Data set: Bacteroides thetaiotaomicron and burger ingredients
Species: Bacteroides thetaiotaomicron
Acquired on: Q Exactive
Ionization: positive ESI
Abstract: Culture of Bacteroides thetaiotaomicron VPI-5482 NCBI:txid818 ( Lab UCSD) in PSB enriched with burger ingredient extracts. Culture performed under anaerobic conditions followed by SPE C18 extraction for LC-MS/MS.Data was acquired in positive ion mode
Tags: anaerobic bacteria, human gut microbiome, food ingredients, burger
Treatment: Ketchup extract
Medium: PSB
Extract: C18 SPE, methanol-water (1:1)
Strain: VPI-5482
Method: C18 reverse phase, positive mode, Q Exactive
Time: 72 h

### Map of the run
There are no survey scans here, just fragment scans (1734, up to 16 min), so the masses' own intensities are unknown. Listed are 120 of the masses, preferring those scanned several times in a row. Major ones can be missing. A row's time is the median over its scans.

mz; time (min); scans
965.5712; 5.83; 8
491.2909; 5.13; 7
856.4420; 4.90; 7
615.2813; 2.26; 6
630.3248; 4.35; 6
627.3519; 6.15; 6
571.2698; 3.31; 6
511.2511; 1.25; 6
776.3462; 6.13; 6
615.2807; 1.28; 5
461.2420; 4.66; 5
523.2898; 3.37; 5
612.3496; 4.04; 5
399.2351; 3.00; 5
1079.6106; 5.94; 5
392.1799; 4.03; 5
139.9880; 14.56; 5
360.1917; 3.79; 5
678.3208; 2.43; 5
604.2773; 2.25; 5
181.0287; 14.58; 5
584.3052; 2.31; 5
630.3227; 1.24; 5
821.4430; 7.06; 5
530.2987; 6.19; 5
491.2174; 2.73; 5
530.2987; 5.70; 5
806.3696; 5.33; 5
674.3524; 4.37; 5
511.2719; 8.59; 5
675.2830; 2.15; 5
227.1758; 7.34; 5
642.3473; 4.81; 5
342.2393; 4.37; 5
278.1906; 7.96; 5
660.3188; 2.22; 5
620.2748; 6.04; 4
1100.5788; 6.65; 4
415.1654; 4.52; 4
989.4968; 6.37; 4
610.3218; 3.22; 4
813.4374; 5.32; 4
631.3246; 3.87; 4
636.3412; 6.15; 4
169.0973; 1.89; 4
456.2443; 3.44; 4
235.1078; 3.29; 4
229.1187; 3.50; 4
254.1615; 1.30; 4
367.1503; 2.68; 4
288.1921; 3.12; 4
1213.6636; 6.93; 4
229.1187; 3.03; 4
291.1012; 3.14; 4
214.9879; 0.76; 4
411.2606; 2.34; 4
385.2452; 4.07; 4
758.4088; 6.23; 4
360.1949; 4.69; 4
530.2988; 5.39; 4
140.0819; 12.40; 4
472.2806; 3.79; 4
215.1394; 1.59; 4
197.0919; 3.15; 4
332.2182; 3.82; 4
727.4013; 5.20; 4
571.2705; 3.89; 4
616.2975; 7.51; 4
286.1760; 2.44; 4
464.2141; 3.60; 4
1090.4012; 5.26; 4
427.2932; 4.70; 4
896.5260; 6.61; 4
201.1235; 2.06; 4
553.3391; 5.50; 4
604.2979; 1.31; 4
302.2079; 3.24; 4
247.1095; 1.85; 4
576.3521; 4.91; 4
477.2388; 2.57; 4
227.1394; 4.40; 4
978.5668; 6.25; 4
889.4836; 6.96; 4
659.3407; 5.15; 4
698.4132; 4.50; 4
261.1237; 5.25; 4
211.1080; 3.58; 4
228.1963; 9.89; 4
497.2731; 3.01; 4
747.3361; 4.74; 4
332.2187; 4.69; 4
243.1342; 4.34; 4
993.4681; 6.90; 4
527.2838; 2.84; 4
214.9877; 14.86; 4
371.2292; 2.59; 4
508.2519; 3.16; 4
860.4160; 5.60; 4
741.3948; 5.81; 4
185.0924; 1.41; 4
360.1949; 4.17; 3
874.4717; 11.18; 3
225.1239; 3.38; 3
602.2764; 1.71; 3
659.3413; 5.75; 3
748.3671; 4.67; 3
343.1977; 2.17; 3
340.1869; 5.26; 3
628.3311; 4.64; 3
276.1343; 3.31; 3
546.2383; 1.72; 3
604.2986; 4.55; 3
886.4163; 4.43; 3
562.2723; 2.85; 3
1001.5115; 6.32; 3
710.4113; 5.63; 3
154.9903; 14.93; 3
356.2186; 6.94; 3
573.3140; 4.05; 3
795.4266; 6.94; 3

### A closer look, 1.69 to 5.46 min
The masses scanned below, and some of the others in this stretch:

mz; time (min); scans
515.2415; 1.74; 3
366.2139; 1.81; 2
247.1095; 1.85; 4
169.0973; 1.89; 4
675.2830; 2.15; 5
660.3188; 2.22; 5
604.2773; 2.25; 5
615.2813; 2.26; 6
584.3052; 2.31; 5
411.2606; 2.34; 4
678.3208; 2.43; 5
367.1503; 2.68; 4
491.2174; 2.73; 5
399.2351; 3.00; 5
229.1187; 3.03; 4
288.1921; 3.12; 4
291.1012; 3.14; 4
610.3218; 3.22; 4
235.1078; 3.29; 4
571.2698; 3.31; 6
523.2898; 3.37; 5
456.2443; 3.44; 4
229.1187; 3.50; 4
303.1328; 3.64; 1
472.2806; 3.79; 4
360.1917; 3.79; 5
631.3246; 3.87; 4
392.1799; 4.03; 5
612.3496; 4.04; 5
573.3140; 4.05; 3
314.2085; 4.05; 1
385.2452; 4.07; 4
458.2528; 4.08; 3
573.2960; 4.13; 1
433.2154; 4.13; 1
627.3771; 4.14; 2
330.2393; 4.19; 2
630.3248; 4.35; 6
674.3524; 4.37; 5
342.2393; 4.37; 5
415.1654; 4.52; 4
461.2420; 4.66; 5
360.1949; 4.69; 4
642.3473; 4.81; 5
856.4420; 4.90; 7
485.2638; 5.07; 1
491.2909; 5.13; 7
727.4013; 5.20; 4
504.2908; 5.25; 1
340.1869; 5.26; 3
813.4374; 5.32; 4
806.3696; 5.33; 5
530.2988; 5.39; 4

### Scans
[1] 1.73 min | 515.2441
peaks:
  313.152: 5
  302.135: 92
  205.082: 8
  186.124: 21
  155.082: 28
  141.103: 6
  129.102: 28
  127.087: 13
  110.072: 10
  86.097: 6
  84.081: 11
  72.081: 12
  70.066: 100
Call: Tentative composition C21H35N6O9+. This scan alone may not settle the call.
Ranked candidates for C21H34N6O9 [M+H]+:
CC(C)C(NC(=O)C(N)CC(N)=O)C(=O)N1CCCC1C(=O)NCC(=O)NC(CCC(=O)O)C(=O)O (in silico) 0.13
not listed 0.87
Peak assignments:
313.152 = C13H21N4O5+
302.135 = C12H20N3O6+
205.082 = C7H13N2O5+
186.124 = C8H16N3O2+
155.082 = C7H11N2O2+
141.103 = C7H13N2O+
129.102 = C6H13N2O+
127.087 = C6H11N2O+
110.072 = C5H8N3+
86.097 = C5H12N+
84.081 = C5H10N+
72.081 = C4H10N+
70.066 = C4H8N+

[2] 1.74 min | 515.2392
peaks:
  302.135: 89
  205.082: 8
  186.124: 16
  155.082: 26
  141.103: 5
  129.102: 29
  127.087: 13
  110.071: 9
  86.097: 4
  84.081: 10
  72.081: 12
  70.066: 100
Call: Small ions: 155.082 C7H11N2O2+, 129.102 C6H13N2O+, 127.087 C6H11N2O+, 110.071 C5H8N3+, 84.081 C5H10N+, 72.081 C4H10N+, 70.066 C4H8N+. Often a marker: 70.066 (proline immonium); isomers are possible.

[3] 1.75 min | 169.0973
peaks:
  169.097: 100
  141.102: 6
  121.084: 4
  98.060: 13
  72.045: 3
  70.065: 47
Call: Likely Cyclo(-Ala-Pro), CC1N=C(O)C2CCCN2C1=O (C8H12N2O2, [M+H]+).
Ranked candidates for C8H12N2O2 [M+H]+:
Cyclo(-Ala-Pro), CC1N=C(O)C2CCCN2C1=O 0.71
not listed 0.29
Peak assignments:
169.097 = C8H13N2O2+ (precursor)
141.102 = C7H13N2O+
98.060 = C5H8NO+
72.045 = C3H6NO+
70.065 = C4H8N+ pyrrolinium (proline/pyrrolidine immonium)

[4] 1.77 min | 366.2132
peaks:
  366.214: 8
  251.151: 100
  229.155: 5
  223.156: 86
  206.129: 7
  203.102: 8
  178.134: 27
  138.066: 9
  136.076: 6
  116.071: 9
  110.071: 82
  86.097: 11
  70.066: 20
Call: C17H28N5O4+; most likely C17H27N5O4 as [M+H]+. No structure assigned. Likely class: Carboxylic acids and derivatives.
Ranked candidates for C17H27N5O4 [M+H]+:
CCC(C)C(NC(=O)C(N)Cc1cnc[nH]1)C(=O)N1CCCC1C(=O)O 0.17
CC(C)CC(NC(=O)C(N)Cc1cnc[nH]1)C(=O)N1CCCC1C(=O)O 0.16
not listed 0.67
Peak assignments:
366.214 = C17H28N5O4+ (precursor)
251.151 = C12H19N4O2+
229.155 = C11H21N2O3+
223.156 = C11H19N4O+
206.129 = C11H16N3O+
203.102 = C8H15N2O4+
178.134 = C10H16N3+
138.066 = C6H8N3O+
136.076 = C8H10NO+
116.071 = C5H10NO2+
110.071 = C5H8N3+
86.097 = C5H12N+
70.066 = C4H8N+

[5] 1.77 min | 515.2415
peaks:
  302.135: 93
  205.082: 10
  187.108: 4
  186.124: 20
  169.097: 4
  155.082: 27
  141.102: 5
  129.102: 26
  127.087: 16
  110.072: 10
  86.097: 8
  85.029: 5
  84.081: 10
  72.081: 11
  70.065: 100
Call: Small ions: 155.082 C7H11N2O2+, 141.102 C7H13N2O+, 129.102 C6H13N2O+, 127.087 C6H11N2O+, 110.072 C5H8N3+, 86.097 C5H12N+, 85.029 C4H5O2+, 84.081 C5H10N+, 72.081 C4H10N+, 70.065 C4H8N+. Often a marker: 70.065 (proline immonium); isomers are possible.

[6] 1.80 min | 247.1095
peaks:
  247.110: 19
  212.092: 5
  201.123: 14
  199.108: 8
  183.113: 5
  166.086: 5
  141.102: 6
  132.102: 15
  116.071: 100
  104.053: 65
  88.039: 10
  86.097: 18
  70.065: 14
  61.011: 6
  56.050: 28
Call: Small ions: 141.102 C7H13N2O+, 132.102 C6H14NO2+, 116.071 C5H10NO2+, 88.039 C3H6NO2+, 86.097 C5H12N+, 70.065 C4H8N+, 56.050 C3H6N+. Often a marker: 86.097 (leucine or isoleucine immonium); isomers are possible.

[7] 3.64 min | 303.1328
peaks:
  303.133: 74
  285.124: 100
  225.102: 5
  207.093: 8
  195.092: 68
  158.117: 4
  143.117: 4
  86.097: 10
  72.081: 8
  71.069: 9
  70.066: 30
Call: [M+H]+ of C16H18N2O4; best candidate, uncertain: Aspergillspin B, OCC(O)C(O)CC(O)c1nccc2c1[nH]c1ccccc12.
Ranked candidates for C16H18N2O4 [M+H]+:
Aspergillspin B, OCC(O)C(O)CC(O)c1nccc2c1[nH]c1ccccc12 0.66
not listed 0.34
Peak assignments:
303.133 = C16H19N2O4+ (precursor)
285.124 = C16H17N2O3+
225.102 = C14H13N2O+
207.093 = C14H11N2+
195.092 = C13H11N2+
86.097 = C5H12N+
72.081 = C4H10N+
70.066 = C4H8N+

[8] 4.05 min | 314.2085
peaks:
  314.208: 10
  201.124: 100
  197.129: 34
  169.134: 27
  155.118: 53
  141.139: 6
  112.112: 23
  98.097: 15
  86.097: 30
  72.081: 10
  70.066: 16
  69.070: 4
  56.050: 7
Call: C15H28N3O4+; most likely C15H27N3O4 as [M+H]+. No structure assigned.
Peak assignments:
314.208 = C15H28N3O4+ (precursor)
201.124 = C9H17N2O3+
197.129 = C10H17N2O2+
169.134 = C9H17N2O+
155.118 = C8H15N2O+
141.139 = C8H17N2+
112.112 = C7H14N+
98.097 = C6H12N+
86.097 = C5H12N+
72.081 = C4H10N+
70.066 = C4H8N+
69.070 = C5H9+
56.050 = C3H6N+

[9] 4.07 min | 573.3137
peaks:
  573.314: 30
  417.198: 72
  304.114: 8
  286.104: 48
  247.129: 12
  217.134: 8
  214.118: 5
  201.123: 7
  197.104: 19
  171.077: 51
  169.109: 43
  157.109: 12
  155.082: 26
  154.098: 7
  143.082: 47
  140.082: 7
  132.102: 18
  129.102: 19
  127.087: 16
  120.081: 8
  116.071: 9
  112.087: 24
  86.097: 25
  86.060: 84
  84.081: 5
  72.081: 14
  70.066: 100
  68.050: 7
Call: [M+H]+ of C27H40N8O6; a weak lead is NC(N)=NCCCC(N)C(=O)NCC(=O)N1CCCC1C(=O)NC(Cc1ccccc1)C(=O)N1CCCC1C(=O)O or something close to it.
Ranked candidates for C27H40N8O6 [M+H]+:
NC(N)=NCCCC(N)C(=O)NCC(=O)N1CCCC1C(=O)NC(Cc1ccccc1)C(=O)N1CCCC1C(=O)O 0.42
not listed 0.58
Peak assignments:
573.314 = C27H41N8O6+ (precursor)
417.198 = C18H25N8O4+
304.114 = C12H14N7O3+
286.104 = C11H16N3O6+
247.129 = C10H19N2O5+
217.134 = C13H17N2O+
214.118 = C9H16N3O3+
201.123 = C9H17N2O3+
197.104 = C8H13N4O2+
171.077 = C7H11N2O3+
169.109 = C7H13N4O+
157.109 = C6H13N4O+
155.082 = C7H11N2O2+
154.098 = C7H12N3O+
143.082 = C6H11N2O2+
140.082 = C6H10N3O+
132.102 = C6H14NO2+
129.102 = C6H13N2O+
127.087 = C6H11N2O+
120.081 = C8H10N+
116.071 = C5H10NO2+
112.087 = C5H10N3+
86.097 = C5H12N+
86.060 = C4H8NO+
84.081 = C5H10N+
72.081 = C4H10N+
70.066 = C4H8N+
68.050 = C4H6N+

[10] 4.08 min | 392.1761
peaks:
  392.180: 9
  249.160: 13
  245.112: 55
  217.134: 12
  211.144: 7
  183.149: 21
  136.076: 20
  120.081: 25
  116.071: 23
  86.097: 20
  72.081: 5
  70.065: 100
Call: Small ions: 136.076 C8H10NO+, 120.081 C8H10N+, 116.071 C5H10NO2+, 86.097 C5H12N+, 70.065 C4H8N+. Often a marker: 136.076 (tyrosine immonium), 120.081 (phenylalanine immonium), 86.097 (leucine or isoleucine immonium); isomers are possible.

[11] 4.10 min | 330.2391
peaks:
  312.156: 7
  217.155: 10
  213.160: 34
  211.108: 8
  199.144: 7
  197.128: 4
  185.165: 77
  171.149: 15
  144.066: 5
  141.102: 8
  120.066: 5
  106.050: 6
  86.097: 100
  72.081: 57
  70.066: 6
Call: [M+H]+ of C16H31N3O4; a weak lead is Val-Val-Ile, CCC(C)C(NC(=O)C(NC(=O)C(N)C(C)C)C(C)C)C(=O)O or something close to it.
Ranked candidates for C16H31N3O4 [M+H]+:
Val-Val-Ile, CCC(C)C(NC(=O)C(NC(=O)C(N)C(C)C)C(C)C)C(=O)O 0.21
Val-Ile-Val, CCC(C)C(NC(=O)C(N)C(C)C)C(=O)NC(C(=O)O)C(C)C 0.13
not listed 0.66
Peak assignments:
217.155 = C10H21N2O3+
213.160 = C11H21N2O2+
199.144 = C10H19N2O2+
197.128 = C10H17N2O2+
185.165 = C10H21N2O+
171.149 = C9H19N2O+
144.066 = C6H10NO3+
141.102 = C7H13N2O+
120.066 = C4H10NO3+
106.050 = C3H8NO3+
86.097 = C5H12N+
72.081 = C4H10N+
70.066 = C4H8N+

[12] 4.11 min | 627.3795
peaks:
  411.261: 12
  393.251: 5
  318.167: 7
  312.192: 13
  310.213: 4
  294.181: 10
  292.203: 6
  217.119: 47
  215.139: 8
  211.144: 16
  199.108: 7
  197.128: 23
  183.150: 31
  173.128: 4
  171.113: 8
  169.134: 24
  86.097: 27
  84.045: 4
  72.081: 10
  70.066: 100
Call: Ranked ion formulas (unconfirmed): C31H55N4O7S+ 0.17. Small ions: 171.113 C8H15N2O2+, 169.134 C9H17N2O+, 86.097 C5H12N+, 72.081 C4H10N+, 70.066 C4H8N+. Often a marker: 86.097 (leucine or isoleucine immonium), 70.066 (proline immonium); isomers are possible.

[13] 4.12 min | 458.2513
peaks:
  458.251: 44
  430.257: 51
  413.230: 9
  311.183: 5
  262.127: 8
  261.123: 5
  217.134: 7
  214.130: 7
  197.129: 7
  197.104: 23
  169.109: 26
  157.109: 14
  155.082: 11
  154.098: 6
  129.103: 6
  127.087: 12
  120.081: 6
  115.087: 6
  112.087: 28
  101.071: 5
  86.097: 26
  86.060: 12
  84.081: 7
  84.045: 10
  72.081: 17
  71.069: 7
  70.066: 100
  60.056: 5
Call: C22H32N7O4+; most likely C22H31N7O4 as [M+H]+. No structure assigned.
Ranked candidates for C22H31N7O4 [M+H]+:
N=C(N)NCCCC1NC(=O)CNC(=O)C2CCCN2C(=O)C(Cc2ccccc2)NC1=O (in silico) 0.10
N=C(N)NCCCC1NC(=O)C(Cc2ccccc2)NC(=O)C2CCCN2C(=O)CNC1=O (in silico) 0.03
not listed 0.87
Peak assignments:
458.251 = C22H32N7O4+ (precursor)
430.257 = C21H32N7O3+
413.230 = C21H29N6O3+
311.183 = C13H23N6O3+
262.127 = C7H16N7O4+
261.123 = C14H17N2O3+
217.134 = C13H17N2O+
214.130 = C8H16N5O2+
197.129 = C10H17N2O2+
197.104 = C8H13N4O2+
169.109 = C7H13N4O+
157.109 = C6H13N4O+
155.082 = C7H11N2O2+
154.098 = C7H12N3O+
129.103 = C6H13N2O+
127.087 = C6H11N2O+
120.081 = C8H10N+
115.087 = C5H11N2O+
112.087 = C5H10N3+
101.071 = C4H9N2O+
86.097 = C5H12N+
86.060 = C4H8NO+
84.081 = C5H10N+
84.045 = C4H6NO+
72.081 = C4H10N+
70.066 = C4H8N+

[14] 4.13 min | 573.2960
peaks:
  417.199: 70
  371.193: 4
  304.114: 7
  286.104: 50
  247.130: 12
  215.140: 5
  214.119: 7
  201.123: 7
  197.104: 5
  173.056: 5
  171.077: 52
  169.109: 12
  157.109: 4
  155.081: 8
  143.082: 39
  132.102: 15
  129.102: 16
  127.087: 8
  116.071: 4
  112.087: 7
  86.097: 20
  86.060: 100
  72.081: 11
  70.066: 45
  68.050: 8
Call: Small ions: 171.077 C7H11N2O3+, 155.081 C7H11N2O2+, 143.082 C6H11N2O2+, 132.102 C6H14NO2+, 129.102 C6H13N2O+, 127.087 C6H11N2O+, 112.087 C5H10N3+, 86.097 C5H12N+, 86.060 C4H8NO+, 72.081 C4H10N+, 70.066 C4H8N+, 68.050 C4H6N+. Often a marker: 86.097 (leucine or isoleucine immonium), 70.066 (proline immonium); isomers are possible.

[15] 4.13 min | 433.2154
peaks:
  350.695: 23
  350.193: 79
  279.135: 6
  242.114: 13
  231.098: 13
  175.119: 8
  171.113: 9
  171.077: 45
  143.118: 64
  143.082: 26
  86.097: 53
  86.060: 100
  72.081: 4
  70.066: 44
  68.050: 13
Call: Small ions: 171.077 C7H11N2O3+, 143.118 C7H15N2O+, 143.082 C6H11N2O2+, 86.097 C5H12N+, 86.060 C4H8NO+, 70.066 C4H8N+, 68.050 C4H6N+. Often a marker: 86.097 (leucine or isoleucine immonium), 70.066 (proline immonium); isomers are possible.

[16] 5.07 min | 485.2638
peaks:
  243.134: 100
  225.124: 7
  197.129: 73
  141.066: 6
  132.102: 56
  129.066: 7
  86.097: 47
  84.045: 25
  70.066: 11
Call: Tentative composition C22H37N4O8+.
Peak assignments:
243.134 = C11H19N2O4+
225.124 = C11H17N2O3+
197.129 = C10H17N2O2+
141.066 = C6H9N2O2+
132.102 = C6H14NO2+
129.066 = C5H9N2O2+
86.097 = C5H12N+
84.045 = C4H6NO+
70.066 = C4H8N+

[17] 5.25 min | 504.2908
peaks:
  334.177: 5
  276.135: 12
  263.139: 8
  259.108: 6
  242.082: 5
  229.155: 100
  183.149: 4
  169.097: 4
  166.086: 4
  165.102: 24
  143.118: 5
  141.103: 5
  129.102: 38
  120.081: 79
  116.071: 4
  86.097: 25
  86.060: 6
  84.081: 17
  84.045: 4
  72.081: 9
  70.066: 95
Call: Ranked ion formulas (unconfirmed): C27H42N3O4S+ 0.09. Small ions: 165.102 C9H13N2O+, 129.102 C6H13N2O+, 120.081 C8H10N+, 86.097 C5H12N+, 86.060 C4H8NO+, 84.081 C5H10N+, 72.081 C4H10N+, 70.066 C4H8N+. Often a marker: 120.081 (phenylalanine immonium), 86.097 (leucine or isoleucine immonium), 84.081 (lysine or pipecolate immonium); isomers are possible.

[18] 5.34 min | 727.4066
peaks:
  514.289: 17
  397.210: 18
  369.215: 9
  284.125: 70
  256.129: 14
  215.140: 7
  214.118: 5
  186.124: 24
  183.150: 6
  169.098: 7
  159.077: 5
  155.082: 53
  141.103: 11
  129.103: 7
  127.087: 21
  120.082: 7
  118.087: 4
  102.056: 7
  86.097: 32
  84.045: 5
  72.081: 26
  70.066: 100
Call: Small ions: 155.082 C7H11N2O2+, 141.103 C7H13N2O+, 129.103 C6H13N2O+, 127.087 C6H11N2O+, 120.082 C8H10N+, 102.056 C4H8NO2+, 86.097 C5H12N+, 84.045 C4H6NO+, 72.081 C4H10N+, 70.066 C4H8N+. Often a marker: 86.097 (leucine or isoleucine immonium), 70.066 (proline immonium); isomers are possible.

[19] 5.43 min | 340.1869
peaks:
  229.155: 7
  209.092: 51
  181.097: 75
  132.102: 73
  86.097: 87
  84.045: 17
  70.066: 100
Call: [M+H]+ of C16H25N3O5; a weak lead is CCC(C)C(NC(=O)C1CCC(=O)N1)C(=O)N1CCCC1C(=O)O or something close to it.
Ranked candidates for C16H25N3O5 [M+H]+:
CCC(C)C(NC(=O)C1CCC(=O)N1)C(=O)N1CCCC1C(=O)O 0.06
CC(C)CC(NC(=O)C1CCCN1C(=O)C1CCC(=O)N1)C(=O)O (in silico) 0.03
CCC(C)C(NC(=O)C1CCCN1C(=O)C1CCC(=O)N1)C(=O)O (in silico) 0.03
not listed 0.88
Peak assignments:
229.155 = C11H21N2O3+
209.092 = C10H13N2O3+
181.097 = C9H13N2O2+
132.102 = C6H14NO2+
86.097 = C5H12N+
84.045 = C4H6NO+
70.066 = C4H8N+

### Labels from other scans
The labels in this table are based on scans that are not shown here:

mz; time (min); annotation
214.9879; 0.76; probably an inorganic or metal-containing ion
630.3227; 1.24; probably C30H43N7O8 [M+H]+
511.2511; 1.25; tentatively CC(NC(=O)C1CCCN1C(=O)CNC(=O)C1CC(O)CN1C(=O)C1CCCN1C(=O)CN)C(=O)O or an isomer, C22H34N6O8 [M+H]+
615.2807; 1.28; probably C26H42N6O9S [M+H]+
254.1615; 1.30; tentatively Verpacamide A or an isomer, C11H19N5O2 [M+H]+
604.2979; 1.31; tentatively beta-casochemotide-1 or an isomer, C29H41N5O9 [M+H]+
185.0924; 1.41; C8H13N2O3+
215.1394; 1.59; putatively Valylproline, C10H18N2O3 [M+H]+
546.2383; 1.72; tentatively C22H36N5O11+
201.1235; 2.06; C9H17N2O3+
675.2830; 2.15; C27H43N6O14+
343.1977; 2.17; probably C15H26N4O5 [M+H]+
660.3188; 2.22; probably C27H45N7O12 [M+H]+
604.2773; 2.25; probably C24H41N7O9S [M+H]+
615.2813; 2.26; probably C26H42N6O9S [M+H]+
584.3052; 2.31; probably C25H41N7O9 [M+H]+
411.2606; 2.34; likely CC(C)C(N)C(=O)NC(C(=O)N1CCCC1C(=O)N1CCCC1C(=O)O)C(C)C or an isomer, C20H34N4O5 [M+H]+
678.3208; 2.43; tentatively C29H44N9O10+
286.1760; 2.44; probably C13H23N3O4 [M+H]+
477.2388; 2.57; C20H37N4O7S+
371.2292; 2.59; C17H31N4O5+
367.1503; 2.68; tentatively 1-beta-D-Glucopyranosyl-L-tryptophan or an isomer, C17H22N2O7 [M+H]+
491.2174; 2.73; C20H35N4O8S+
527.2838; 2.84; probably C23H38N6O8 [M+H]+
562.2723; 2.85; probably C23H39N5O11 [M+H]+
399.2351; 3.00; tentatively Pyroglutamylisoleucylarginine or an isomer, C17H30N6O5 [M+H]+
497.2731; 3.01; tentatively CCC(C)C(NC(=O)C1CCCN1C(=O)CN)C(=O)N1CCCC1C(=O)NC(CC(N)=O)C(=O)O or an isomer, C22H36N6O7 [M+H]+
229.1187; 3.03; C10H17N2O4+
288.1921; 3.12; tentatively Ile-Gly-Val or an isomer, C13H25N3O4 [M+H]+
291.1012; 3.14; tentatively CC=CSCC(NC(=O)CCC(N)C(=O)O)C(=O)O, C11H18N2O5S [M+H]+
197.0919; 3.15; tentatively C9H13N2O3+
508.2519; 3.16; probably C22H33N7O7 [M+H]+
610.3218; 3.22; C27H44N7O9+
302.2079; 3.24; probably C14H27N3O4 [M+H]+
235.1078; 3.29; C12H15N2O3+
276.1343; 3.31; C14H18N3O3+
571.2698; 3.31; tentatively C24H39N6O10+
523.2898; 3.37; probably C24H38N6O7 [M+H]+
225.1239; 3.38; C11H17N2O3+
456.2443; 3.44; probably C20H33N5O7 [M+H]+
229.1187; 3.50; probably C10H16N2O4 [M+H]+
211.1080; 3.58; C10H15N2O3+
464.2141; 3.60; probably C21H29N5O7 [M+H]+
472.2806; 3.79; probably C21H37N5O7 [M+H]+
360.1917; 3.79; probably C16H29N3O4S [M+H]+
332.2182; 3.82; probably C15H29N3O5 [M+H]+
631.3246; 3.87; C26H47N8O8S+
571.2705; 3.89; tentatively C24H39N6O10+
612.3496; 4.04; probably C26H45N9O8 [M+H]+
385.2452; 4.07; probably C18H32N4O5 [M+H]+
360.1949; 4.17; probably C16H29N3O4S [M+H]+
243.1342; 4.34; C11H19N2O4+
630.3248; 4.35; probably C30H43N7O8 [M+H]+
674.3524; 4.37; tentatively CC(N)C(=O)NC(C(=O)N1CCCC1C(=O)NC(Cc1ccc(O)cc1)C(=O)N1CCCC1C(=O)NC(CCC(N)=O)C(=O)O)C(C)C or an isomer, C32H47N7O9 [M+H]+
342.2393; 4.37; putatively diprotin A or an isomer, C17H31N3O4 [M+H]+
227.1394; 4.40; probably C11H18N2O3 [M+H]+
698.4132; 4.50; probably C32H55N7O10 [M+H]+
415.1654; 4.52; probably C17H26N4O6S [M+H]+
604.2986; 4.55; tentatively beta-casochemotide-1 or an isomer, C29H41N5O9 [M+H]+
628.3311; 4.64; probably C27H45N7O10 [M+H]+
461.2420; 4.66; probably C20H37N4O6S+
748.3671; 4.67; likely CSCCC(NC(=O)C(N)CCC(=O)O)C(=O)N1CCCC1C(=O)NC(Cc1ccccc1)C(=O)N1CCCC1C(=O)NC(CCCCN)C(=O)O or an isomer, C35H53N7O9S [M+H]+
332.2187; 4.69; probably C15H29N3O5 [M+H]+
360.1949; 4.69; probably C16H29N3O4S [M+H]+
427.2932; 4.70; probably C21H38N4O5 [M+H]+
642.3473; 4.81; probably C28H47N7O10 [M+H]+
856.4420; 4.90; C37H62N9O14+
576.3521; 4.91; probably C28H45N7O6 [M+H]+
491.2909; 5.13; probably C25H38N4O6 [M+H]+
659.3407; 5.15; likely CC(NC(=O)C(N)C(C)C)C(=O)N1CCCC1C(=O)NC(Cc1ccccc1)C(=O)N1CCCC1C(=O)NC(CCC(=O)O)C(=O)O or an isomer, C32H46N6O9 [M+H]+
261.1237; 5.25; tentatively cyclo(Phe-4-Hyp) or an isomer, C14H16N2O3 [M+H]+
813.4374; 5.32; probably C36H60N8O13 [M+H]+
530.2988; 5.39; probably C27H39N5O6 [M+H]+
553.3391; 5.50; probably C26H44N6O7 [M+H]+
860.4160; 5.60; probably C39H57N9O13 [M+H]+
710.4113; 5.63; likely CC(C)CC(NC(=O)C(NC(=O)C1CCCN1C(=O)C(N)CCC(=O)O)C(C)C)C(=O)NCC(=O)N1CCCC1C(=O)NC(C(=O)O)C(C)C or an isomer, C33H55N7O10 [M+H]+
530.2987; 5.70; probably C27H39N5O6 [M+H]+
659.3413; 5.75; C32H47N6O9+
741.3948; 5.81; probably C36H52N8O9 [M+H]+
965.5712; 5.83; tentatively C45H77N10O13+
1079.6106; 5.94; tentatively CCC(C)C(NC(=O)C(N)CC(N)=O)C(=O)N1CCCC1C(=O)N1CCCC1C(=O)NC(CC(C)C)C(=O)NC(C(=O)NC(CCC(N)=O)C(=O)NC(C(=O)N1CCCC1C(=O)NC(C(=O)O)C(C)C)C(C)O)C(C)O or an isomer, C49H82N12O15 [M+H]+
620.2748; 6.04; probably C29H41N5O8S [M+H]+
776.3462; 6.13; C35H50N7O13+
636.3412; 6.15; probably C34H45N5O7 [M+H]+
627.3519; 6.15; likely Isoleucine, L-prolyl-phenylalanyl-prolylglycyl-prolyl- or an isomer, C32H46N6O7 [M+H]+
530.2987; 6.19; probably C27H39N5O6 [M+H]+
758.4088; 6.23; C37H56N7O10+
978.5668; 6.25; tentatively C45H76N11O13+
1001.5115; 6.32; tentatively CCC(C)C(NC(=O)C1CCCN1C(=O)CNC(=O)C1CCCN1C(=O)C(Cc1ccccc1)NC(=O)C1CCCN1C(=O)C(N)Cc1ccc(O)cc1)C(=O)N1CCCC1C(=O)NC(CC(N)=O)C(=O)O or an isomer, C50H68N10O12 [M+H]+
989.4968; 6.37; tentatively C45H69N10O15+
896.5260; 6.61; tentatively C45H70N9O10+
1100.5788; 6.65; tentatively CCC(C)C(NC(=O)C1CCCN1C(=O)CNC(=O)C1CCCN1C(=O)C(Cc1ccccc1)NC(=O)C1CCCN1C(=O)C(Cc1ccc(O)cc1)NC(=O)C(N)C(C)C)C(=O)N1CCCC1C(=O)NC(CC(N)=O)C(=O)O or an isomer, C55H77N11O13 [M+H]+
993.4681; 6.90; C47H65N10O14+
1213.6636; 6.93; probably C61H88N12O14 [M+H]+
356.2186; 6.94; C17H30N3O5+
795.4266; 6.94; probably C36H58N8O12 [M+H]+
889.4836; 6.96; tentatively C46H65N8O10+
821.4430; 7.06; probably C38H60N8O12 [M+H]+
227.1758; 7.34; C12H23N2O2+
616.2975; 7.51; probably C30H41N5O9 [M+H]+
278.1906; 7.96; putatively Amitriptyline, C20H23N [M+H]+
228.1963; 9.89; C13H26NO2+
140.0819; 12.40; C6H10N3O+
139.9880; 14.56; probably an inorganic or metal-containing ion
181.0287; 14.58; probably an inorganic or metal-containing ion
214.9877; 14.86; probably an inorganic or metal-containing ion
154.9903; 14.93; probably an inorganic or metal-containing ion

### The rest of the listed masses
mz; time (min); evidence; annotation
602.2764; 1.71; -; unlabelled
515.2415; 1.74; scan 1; tentatively C21H35N6O9+
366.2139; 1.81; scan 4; probably C17H27N5O4 [M+H]+
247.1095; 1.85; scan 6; unlabelled
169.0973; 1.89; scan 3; likely Cyclo(-Ala-Pro), C8H12N2O2 [M+H]+
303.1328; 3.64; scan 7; tentatively Aspergillspin B, C16H18N2O4 [M+H]+
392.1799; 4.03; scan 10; unlabelled
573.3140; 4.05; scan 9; tentatively NC(N)=NCCCC(N)C(=O)NCC(=O)N1CCCC1C(=O)NC(Cc1ccccc1)C(=O)N1CCCC1C(=O)O or an isomer, C27H40N8O6 [M+H]+
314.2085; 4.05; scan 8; probably C15H27N3O4 [M+H]+
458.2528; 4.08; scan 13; probably C22H31N7O4 [M+H]+
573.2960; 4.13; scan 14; unlabelled
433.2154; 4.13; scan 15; unlabelled
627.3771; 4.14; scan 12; unlabelled
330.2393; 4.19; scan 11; tentatively Val-Val-Ile or an isomer, C16H31N3O4 [M+H]+
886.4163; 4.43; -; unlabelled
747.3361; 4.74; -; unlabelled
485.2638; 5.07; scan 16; tentatively C22H37N4O8+
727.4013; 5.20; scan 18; unlabelled
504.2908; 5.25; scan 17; unlabelled
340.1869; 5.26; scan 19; tentatively CCC(C)C(NC(=O)C1CCC(=O)N1)C(=O)N1CCCC1C(=O)O or an isomer, C16H25N3O5 [M+H]+
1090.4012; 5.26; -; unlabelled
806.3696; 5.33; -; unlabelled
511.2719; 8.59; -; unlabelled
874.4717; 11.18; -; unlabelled